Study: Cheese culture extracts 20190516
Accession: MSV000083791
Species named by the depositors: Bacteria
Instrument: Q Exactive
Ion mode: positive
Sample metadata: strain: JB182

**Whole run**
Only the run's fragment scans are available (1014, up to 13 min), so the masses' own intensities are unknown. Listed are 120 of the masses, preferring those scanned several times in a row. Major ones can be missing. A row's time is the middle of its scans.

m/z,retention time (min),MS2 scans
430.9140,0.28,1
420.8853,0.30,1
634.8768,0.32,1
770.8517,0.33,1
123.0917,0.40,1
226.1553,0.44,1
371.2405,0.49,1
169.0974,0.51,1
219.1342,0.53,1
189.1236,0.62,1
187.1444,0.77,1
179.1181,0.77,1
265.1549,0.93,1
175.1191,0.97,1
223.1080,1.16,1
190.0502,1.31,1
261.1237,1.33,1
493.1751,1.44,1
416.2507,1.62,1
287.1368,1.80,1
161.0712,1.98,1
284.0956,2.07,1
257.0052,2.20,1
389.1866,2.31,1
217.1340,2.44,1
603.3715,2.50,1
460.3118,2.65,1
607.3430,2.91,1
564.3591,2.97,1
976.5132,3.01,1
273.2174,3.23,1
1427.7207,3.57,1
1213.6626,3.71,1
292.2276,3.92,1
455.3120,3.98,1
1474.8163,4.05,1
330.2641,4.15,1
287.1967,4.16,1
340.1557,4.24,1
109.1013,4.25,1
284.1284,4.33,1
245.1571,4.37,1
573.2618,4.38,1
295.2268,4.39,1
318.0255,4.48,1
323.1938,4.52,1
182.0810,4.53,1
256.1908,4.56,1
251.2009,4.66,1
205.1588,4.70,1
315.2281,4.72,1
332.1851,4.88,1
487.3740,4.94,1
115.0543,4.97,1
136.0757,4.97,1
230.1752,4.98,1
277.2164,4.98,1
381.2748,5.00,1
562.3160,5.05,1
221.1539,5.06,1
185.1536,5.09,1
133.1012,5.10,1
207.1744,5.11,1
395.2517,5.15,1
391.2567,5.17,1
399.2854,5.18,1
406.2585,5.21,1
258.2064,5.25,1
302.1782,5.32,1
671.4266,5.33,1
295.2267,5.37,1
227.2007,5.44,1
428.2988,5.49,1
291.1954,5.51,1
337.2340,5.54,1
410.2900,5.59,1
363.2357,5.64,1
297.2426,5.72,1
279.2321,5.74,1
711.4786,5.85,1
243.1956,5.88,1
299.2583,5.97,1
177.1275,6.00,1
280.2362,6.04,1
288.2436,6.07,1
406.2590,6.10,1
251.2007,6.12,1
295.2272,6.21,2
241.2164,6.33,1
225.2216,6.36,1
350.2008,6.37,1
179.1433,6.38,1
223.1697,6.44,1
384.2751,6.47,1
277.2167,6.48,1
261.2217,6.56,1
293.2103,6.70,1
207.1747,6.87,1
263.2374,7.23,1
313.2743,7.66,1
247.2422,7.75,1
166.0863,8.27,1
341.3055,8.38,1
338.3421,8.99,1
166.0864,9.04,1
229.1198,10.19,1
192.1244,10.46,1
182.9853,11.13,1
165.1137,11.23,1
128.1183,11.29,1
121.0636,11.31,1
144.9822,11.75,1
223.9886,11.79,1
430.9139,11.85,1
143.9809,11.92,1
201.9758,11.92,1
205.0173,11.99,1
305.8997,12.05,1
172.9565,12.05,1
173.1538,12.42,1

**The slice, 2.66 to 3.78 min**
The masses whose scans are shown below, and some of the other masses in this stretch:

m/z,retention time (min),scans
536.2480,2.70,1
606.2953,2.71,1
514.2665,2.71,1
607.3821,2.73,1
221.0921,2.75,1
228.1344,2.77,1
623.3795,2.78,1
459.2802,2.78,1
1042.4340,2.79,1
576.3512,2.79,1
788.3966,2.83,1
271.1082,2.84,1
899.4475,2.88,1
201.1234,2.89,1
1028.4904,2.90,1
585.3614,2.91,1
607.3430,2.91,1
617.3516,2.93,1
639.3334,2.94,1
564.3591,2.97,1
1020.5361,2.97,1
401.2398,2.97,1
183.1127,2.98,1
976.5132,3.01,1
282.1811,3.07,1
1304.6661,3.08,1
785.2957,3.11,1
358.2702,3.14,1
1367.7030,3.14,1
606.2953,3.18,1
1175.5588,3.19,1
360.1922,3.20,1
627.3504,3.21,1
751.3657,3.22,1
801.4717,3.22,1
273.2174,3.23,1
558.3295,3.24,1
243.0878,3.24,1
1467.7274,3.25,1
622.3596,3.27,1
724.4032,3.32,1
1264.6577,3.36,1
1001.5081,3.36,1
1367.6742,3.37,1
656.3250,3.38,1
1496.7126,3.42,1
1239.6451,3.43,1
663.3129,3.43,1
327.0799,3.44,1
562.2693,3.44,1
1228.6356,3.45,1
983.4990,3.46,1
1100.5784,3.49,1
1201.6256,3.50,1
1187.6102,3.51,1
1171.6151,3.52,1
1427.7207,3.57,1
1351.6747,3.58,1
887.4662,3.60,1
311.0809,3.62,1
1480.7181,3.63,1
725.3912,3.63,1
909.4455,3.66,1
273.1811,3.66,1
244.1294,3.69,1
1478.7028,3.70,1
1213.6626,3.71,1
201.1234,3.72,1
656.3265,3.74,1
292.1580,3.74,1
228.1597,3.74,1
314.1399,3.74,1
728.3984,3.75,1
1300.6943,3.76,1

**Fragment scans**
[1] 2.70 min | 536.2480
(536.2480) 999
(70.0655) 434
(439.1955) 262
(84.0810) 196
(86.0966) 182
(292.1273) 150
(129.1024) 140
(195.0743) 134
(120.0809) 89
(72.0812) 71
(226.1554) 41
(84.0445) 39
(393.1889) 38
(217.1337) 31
Ion C26H35N5NaO6+, likely [M+Na]+ of C26H35N5O6; structure open. This ion alone may not settle the call.

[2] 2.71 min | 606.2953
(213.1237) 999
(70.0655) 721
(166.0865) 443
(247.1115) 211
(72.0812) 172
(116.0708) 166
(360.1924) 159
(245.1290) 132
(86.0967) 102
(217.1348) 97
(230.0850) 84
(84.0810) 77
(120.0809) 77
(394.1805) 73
Ion C29H44N5O7S+, likely [M+H]+ of C29H43N5O7S; structure open.

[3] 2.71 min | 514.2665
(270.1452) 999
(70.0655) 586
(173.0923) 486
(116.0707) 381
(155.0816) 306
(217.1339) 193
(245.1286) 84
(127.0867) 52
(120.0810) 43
Elutes with scan 1, and together they fit one molecule, C26H35N5O6, as [M+Na]+ there and [M+H]+ here. So this ion is probably C26H36N5O6+.

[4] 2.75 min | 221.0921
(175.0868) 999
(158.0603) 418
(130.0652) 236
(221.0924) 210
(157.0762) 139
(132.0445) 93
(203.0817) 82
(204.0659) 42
Ion C11H13N2O3+, likely [M+H]+ of C11H12N2O3; structure open.
Possible structures for C11H12N2O3 [M+H]+ (probability):
  Oxindolylalanine, NC(CC1C(=O)Nc2ccccc21)C(=O)O 57%
  O=C(O)C1CC2c3ccccc3NOC2N1 4%
  2-(3-amino-2-oxo-3,4-dihydro-1H-quinolin-4-yl)acetic acid, NC1C(=O)Nc2ccccc2C1CC(=O)O 4%
  O=C(O)C1CC2(O)c3ccccc3NC2N1 3%
  none of these 32%

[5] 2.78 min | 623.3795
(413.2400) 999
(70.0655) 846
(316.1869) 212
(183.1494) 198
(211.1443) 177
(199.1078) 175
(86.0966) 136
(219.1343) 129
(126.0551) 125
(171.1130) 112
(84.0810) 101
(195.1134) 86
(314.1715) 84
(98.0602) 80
Ion C30H51N6O8+, likely [M+H]+ of C30H50N6O8; structure open.
Possible structures for C30H50N6O8 [M+H]+ (probability):
  CCC(C)C(NC(=O)C1CCCN1)C(=O)N1CCCC1C(=O)N1CCCC1C(=O)NC(C(=O)NC(C(=O)O)C(C)C)C(C)O (in silico) 15%
  none of these 85%

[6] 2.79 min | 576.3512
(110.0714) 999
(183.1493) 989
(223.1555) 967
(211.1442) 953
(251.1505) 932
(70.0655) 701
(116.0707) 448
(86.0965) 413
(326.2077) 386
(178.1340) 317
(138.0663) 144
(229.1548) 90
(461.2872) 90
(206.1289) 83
Ion C28H46N7O6+, likely [M+H]+ of C28H45N7O6; structure open. Likely class: Polypeptides.

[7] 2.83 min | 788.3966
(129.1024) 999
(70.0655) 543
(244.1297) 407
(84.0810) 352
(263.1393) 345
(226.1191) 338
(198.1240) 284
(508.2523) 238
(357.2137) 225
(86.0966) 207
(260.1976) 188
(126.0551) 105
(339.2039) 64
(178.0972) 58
Fragments with one fitting formula: 129.1024 C6H13N2O+, 126.0551 C6H8NO2+, 86.0966 C5H12N+, 84.0810 C5H10N+, 70.0655 C4H8N+. No confident formula. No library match.

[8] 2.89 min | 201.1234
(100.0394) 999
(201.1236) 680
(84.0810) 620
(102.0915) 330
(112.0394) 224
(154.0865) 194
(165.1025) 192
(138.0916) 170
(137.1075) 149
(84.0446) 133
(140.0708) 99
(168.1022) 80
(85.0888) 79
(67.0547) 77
Ion formula C9H17N2O3+; adduct and structure open. May be an in-source fragment.

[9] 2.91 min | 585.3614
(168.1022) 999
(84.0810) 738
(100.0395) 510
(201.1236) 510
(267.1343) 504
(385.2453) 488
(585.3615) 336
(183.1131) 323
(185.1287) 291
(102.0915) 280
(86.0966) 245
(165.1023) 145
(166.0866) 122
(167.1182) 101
Ion C27H49N6O8+, likely [M+H]+ of C27H48N6O8; structure open.

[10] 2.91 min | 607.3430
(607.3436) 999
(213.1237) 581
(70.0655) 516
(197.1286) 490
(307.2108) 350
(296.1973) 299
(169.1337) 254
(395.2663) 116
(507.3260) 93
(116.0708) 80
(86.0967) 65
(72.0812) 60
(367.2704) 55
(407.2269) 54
Comes out with scan 9, and the two masses fit one molecule, C27H48N6O8, as [M+H]+ there and [M+Na]+ here. The ion is then C27H48N6NaO8+.

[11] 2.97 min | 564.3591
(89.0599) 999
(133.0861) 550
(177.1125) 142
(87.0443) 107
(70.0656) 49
C24H50O13, [M+NH4]+: dodecaethylene glycol or an isomer (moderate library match). OCCOCCOCCOCCOCCOCCOCCOCCOCCOCCOCCOCCO

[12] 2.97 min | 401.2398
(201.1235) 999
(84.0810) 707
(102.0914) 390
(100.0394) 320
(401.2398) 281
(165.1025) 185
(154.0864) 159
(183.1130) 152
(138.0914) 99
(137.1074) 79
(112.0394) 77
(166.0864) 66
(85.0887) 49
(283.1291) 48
Level 3: C18H32N4O6 | [M+H]+ | Bisucaberin or isomer | C1CCCCNC(=O)CCC(=O)N(O)CCCCCNC(=O)CCC(=O)N1O

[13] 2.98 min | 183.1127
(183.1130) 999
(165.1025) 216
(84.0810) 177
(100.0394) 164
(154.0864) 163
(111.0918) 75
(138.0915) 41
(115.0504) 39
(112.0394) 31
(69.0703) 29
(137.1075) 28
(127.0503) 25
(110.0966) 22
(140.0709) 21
Ion formula C9H15N2O2+; adduct and structure open.

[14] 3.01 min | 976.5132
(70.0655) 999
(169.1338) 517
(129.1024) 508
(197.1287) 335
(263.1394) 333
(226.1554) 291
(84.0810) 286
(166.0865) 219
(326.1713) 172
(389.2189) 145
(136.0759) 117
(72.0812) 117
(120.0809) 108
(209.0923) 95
Fragments with one fitting formula: 169.1338 C9H17N2O+, 136.0759 C8H10NO+, 129.1024 C6H13N2O+, 84.0810 C5H10N+, 70.0655 C4H8N+. No confident formula. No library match.

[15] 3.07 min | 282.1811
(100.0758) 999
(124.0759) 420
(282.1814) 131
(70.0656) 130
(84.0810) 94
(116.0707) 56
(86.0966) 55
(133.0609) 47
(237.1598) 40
Ion C14H24N3O3+, likely [M+H]+ of C14H23N3O3; structure open.
Possible structures for C14H23N3O3 [M+H]+ (probability):
  CN(C)C1(Cc2cc(CN3CCOCC3)on2)COC1 21%
  none of these 79%

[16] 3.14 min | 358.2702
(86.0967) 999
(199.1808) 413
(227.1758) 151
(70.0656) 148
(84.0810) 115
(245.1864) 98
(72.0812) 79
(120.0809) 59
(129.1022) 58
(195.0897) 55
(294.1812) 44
Ion C18H36N3O4+, likely [M+H]+ of C18H35N3O4; structure open.
Possible structures for C18H35N3O4 [M+H]+ (probability):
  Leu-leu-leu, CC(C)CC(N)C(=O)NC(CC(C)C)C(=O)NC(CC(C)C)C(=O)O 15%
  Ile-Ile-Ile, CCC(C)C(N)C(=O)NC(C(=O)NC(C(=O)O)C(C)CC)C(C)CC 4%
  none of these 81%

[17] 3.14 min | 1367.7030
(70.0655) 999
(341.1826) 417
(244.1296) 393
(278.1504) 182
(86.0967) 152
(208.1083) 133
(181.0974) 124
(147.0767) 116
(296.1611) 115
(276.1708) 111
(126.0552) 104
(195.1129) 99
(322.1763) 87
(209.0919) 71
Fragments with one fitting formula: 147.0767 C5H11N2O3+, 126.0552 C6H8NO2+, 86.0967 C5H12N+, 70.0655 C4H8N+. No confident formula. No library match.

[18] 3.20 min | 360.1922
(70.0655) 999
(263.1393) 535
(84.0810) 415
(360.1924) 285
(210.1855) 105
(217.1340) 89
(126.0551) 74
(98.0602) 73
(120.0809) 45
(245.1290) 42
Ion formula C19H26N3O4+; adduct and structure open.

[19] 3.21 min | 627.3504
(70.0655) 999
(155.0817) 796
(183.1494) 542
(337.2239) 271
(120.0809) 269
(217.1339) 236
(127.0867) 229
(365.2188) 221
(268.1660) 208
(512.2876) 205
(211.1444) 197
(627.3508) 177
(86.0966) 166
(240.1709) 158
Ion C32H47N6O7+, likely [M+H]+ of C32H46N6O7; structure open.
Possible structures for C32H46N6O7 [M+H]+ (probability):
  Isoleucine, L-prolyl-phenylalanyl-prolylglycyl-prolyl-, CCC(C)C(NC(=O)C1CCCN1C(=O)CNC(=O)C1CCCN1C(=O)C(Cc1ccccc1)NC(=O)C1CCCN1)C(=O)O 14%
  CC(C)CC(NC(=O)C1CCCN1C(=O)CNC(=O)C1CCCN1C(=O)C(N)Cc1ccccc1)C(=O)N1CCCC1C(=O)O (in silico) 5%
  CCC(C)C(NC(=O)C1CCCN1C(=O)CNC(=O)C1CCCN1C(=O)C(N)Cc1ccccc1)C(=O)N1CCCC1C(=O)O (in silico) 3%
  none of these 78%

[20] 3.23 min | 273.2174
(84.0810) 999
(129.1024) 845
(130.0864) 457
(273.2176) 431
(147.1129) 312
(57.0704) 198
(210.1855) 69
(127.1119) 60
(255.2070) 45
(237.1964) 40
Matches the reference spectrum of Lys-C8:0. Formula C14H28N2O3, ion [M+H]+, structure CCCCCCCC(=O)NC(CCCCN)C(=O)O. Stereochemistry is not determined.

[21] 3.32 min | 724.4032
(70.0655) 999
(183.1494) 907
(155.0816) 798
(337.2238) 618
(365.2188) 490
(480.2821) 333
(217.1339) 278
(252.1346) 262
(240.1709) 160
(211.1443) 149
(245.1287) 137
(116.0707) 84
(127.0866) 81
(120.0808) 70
Ion C37H54N7O8+, likely [M+H]+ of C37H53N7O8; structure open. Likely class: Polypeptides.
Possible structures for C37H53N7O8 [M+H]+ (probability):
  CCC(C)C(NC(=O)C1CCCN1C(=O)CNC(=O)C1CCCN1C(=O)C(Cc1ccccc1)NC(=O)C1CCCN1)C(=O)N1CCCC1C(=O)O (in silico) 9%
  CC(C)CC(NC(=O)C1CCCN1C(=O)CNC(=O)C1CCCN1C(=O)C(Cc1ccccc1)NC(=O)C1CCCN1)C(=O)N1CCCC1C(=O)O (in silico) 3%
  none of these 88%

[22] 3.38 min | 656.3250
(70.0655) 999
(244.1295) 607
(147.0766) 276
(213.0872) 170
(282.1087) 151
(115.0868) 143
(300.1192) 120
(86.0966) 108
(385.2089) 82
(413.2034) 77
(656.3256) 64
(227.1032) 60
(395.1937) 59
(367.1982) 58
Ion C28H46N7O11+, likely [M+H]+ of C28H45N7O11; structure open.

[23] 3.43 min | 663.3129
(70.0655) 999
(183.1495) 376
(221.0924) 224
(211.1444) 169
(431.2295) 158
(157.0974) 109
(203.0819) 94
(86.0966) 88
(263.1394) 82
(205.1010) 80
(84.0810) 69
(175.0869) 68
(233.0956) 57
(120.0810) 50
Fragments with one fitting formula: 157.0974 C7H13N2O2+, 120.0810 C8H10N+, 86.0966 C5H12N+, 84.0810 C5H10N+, 70.0655 C4H8N+. Tentative formulas, best first: C33H47N2O12+ 0.23. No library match.

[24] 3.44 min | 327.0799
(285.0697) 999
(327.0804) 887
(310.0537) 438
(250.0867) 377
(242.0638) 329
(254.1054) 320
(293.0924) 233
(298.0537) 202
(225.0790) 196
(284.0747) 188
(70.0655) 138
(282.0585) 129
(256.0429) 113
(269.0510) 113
Ion C17H15N2O3S+, likely [M+H]+ of C17H14N2O3S; structure open.

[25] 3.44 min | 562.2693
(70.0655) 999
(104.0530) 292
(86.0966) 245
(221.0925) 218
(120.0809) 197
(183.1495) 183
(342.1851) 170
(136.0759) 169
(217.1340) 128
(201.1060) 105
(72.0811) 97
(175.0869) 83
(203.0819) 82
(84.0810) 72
Fragments with one fitting formula: 136.0759 C8H10NO+, 120.0809 C8H10N+, 86.0966 C5H12N+, 72.0811 C4H10N+, 70.0655 C4H8N+. No confident formula. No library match.

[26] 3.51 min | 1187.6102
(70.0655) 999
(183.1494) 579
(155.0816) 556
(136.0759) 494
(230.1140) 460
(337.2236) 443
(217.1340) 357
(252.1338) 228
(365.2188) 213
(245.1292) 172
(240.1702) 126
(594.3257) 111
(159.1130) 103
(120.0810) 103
Fragments with one fitting formula: 159.1130 C7H15N2O2+, 155.0816 C7H11N2O2+, 136.0759 C8H10NO+, 120.0810 C8H10N+, 70.0655 C4H8N+. No confident formula. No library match.

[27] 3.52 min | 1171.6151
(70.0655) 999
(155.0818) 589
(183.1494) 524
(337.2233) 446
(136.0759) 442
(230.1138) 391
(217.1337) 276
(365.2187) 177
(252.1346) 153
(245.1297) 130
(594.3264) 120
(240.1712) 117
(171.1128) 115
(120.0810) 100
Fragments with one fitting formula: 171.1128 C8H15N2O2+, 155.0818 C7H11N2O2+, 136.0759 C8H10NO+, 120.0810 C8H10N+, 70.0655 C4H8N+. No confident formula. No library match.

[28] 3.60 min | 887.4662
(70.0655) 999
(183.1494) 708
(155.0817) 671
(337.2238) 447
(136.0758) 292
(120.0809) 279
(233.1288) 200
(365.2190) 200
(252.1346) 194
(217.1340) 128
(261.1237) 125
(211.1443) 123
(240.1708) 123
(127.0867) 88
Ion C46H63N8O10+, likely [M+H]+ of C46H62N8O10; structure open.
Possible structures for C46H62N8O10 [M+H]+ (probability):
  CCC(C)C(NC(=O)C1CCCN1C(=O)CNC(=O)C1CCCN1C(=O)C(Cc1ccccc1)NC(=O)C1CCCN1C(=O)C(N)Cc1ccc(O)cc1)C(=O)N1CCCC1C(=O)O 49%
  CC(C)CC(NC(=O)C1CCCN1C(=O)CNC(=O)C1CCCN1C(=O)C(Cc1ccccc1)NC(=O)C1CCCN1C(=O)C(N)Cc1ccc(O)cc1)C(=O)N1CCCC1C(=O)O (in silico) 4%
  none of these 47%

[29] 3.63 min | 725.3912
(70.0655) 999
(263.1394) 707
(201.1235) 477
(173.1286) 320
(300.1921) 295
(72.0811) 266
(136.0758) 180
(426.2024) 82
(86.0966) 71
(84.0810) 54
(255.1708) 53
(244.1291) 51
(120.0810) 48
Ion C37H53N6O9+, likely [M+H]+ of C37H52N6O9; structure open. Likely class: Carboxylic acids and derivatives.
Possible structures for C37H52N6O9 [M+H]+ (probability):
  CC(C)CC(NC(=O)C(N)CO)C(=O)NC(C(=O)NC(Cc1ccc(O)cc1)C(=O)N1CCCC1C(=O)NC(Cc1ccccc1)C(=O)O)C(C)C (in silico) 17%
  CCC(C)C(NC(=O)C(N)CO)C(=O)NC(C(=O)NC(Cc1ccc(O)cc1)C(=O)N1CCCC1C(=O)NC(Cc1ccccc1)C(=O)O)C(C)C (in silico) 5%
  none of these 78%

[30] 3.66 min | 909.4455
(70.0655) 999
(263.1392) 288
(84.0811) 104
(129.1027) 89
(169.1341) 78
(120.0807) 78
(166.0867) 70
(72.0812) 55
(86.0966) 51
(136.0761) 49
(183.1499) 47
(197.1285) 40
Comes out with scan 28, and together they fit one molecule, C46H62N8O10, as [M+H]+ there and [M+Na]+ here. The ion is then C46H62N8NaO10+.

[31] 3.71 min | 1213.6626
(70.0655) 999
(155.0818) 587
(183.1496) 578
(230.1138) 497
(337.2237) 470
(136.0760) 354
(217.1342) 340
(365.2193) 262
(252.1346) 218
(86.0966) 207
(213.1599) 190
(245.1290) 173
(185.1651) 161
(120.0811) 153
Ion formula C61H89N12O14+; adduct and structure open.

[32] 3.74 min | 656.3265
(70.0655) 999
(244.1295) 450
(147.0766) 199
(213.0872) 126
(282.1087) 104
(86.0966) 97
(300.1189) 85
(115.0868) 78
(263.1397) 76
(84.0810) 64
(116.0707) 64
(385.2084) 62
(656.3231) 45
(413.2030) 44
Ion C28H46N7O11+, likely [M+H]+ of C28H45N7O11; structure open.

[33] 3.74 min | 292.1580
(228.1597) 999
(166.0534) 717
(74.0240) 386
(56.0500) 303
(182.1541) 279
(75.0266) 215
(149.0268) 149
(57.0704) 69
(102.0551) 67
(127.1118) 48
Ion C13H26NO4S+, likely [M+H]+ of C13H25NO4S; structure open.
Possible structures for C13H25NO4S [M+H]+ (probability):
  CCCCCCCC(=O)NC(CCS(C)=O)C(=O)O (in silico) 22%
  none of these 78%

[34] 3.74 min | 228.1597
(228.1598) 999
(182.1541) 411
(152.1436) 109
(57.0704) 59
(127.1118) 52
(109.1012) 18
Ion formula C12H22NO3+; adduct and structure open.

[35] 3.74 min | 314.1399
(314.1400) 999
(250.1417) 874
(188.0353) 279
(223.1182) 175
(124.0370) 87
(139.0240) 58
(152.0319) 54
Comes out with scan 33, and together they fit one molecule, C13H25NO4S, as [M+H]+ there and [M+Na]+ here. That would make the ion C13H25NNaO4S+.
Possible structures for C13H25NO4S [M+Na]+ (probability):
  CCCCCCCC(=O)NC(CCS(C)=O)C(=O)O (in silico) 17%
  none of these 83%

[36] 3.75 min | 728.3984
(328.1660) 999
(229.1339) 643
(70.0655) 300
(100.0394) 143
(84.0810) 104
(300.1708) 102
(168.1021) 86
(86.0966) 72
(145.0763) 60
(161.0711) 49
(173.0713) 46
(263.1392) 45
Fragments with one fitting formula: 145.0763 C9H9N2+, 100.0394 C4H6NO2+, 86.0966 C5H12N+, 84.0810 C5H10N+, 70.0655 C4H8N+. No confident formula. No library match.

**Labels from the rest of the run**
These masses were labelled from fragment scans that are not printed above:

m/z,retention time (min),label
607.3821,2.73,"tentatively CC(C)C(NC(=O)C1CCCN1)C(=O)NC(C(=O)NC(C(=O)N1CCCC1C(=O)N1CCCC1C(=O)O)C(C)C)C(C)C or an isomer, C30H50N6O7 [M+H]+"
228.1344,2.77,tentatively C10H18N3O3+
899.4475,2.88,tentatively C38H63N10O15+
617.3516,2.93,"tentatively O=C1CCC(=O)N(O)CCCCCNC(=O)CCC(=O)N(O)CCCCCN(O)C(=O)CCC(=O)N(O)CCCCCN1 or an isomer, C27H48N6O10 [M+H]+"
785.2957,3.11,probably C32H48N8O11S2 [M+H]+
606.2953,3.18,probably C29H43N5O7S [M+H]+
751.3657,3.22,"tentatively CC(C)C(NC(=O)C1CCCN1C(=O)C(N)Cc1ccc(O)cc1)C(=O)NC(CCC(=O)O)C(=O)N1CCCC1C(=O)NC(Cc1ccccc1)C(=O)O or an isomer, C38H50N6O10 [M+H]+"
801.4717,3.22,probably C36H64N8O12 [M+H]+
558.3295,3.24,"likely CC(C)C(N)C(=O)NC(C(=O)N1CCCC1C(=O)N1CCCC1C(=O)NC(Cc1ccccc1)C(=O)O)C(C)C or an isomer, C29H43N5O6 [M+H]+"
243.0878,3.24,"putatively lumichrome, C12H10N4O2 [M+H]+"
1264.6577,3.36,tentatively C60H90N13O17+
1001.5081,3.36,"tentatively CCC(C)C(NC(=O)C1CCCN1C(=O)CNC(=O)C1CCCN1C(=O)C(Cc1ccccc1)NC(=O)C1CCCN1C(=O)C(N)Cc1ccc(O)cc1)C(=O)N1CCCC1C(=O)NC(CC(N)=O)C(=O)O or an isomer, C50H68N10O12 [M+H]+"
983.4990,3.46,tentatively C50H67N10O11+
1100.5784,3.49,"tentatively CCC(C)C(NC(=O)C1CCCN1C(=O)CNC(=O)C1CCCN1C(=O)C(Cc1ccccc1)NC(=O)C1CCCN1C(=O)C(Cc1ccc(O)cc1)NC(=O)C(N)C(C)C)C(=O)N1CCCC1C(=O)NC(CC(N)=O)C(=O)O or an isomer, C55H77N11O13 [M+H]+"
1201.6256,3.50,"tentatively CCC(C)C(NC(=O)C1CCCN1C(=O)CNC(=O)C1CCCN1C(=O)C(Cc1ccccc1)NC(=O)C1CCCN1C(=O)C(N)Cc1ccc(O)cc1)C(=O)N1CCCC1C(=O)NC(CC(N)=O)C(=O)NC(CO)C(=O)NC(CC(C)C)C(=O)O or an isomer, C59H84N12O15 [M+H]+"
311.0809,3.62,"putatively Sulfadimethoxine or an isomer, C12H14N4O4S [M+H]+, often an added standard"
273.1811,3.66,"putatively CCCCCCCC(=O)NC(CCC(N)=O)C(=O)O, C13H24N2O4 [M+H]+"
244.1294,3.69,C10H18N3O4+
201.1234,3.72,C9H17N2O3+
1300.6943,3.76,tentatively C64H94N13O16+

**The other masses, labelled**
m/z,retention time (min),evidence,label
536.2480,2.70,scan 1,probably C26H35N5O6 [M+Na]+
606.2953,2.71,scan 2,probably C29H43N5O7S [M+H]+
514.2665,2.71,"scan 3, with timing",probably [M+H]+ of the molecule that gives 536.2480 (C26H35N5O6)
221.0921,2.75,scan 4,probably C11H12N2O3 [M+H]+
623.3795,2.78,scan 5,probably C30H50N6O8 [M+H]+
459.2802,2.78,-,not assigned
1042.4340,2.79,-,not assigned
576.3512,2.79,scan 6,probably C28H45N7O6 [M+H]+
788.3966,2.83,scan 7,not assigned
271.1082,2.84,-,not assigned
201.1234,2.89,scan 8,C9H17N2O3+
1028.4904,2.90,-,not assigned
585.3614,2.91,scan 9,probably C27H48N6O8 [M+H]+
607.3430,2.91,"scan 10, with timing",probably [M+Na]+ of the molecule that gives 585.3614 (C27H48N6O8)
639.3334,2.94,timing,probably [M+Na]+ of the molecule that gives 617.3516 (C27H48N6O10)
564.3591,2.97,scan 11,"tentatively dodecaethylene glycol or an isomer, C24H50O13 [M+NH4]+, usually a lab contaminant"
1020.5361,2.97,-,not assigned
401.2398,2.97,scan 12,"tentatively Bisucaberin or an isomer, C18H32N4O6 [M+H]+"
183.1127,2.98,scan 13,C9H15N2O2+
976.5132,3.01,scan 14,not assigned
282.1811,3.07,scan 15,probably C14H23N3O3 [M+H]+
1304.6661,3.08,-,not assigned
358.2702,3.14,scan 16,probably C18H35N3O4 [M+H]+
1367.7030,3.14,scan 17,not assigned
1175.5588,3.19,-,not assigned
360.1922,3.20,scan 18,C19H26N3O4+
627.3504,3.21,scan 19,probably C32H46N6O7 [M+H]+
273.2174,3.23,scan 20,"putatively Lys-C8:0, C14H28N2O3 [M+H]+"
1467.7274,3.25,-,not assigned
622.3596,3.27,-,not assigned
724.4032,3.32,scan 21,probably C37H53N7O8 [M+H]+
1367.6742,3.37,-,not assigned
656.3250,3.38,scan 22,probably C28H45N7O11 [M+H]+
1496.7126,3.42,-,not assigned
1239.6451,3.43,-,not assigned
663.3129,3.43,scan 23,not assigned
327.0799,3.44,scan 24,probably C17H14N2O3S [M+H]+
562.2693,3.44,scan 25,not assigned
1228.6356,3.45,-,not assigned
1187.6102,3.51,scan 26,not assigned
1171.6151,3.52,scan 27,not assigned
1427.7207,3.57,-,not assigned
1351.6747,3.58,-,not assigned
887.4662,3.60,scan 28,probably C46H62N8O10 [M+H]+
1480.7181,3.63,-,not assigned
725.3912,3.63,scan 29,probably C37H52N6O9 [M+H]+
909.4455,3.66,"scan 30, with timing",probably [M+Na]+ of the molecule that gives 887.4662 (C46H62N8O10)
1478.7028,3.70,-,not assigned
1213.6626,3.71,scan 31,C61H89N12O14+
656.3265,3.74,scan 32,probably C28H45N7O11 [M+H]+
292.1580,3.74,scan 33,probably C13H25NO4S [M+H]+
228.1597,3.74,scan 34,C12H22NO3+
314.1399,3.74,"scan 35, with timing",probably [M+Na]+ of the molecule that gives 292.1580 (C13H25NO4S)
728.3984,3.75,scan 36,not assigned

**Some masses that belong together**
- At 2.70 min, 2 masses probably come from one molecule, C26H35N5O6: 536.2480 [M+Na]+ and 514.2665 [M+H]+.
- At 2.91 min, 2 masses probably come from one molecule, C27H48N6O8: 585.3614 [M+H]+ and 607.3430 [M+Na]+.
- At 2.93 min, 2 masses probably come from one molecule, tentatively O=C1CCC(=O)N(O)CCCCCNC(=O)CCC(=O)N(O)CCCCCN(O)C(=O)CCC(=O)N(O)CCCCCN1 or an isomer (C27H48N6O10): 617.3516 [M+H]+ and 639.3334 [M+Na]+.
- At 3.60 min, 2 masses probably come from one molecule, C46H62N8O10: 887.4662 [M+H]+ and 909.4455 [M+Na]+.
- At 3.74 min, 2 masses probably come from one molecule, C13H25NO4S: 292.1580 [M+H]+ and 314.1399 [M+Na]+.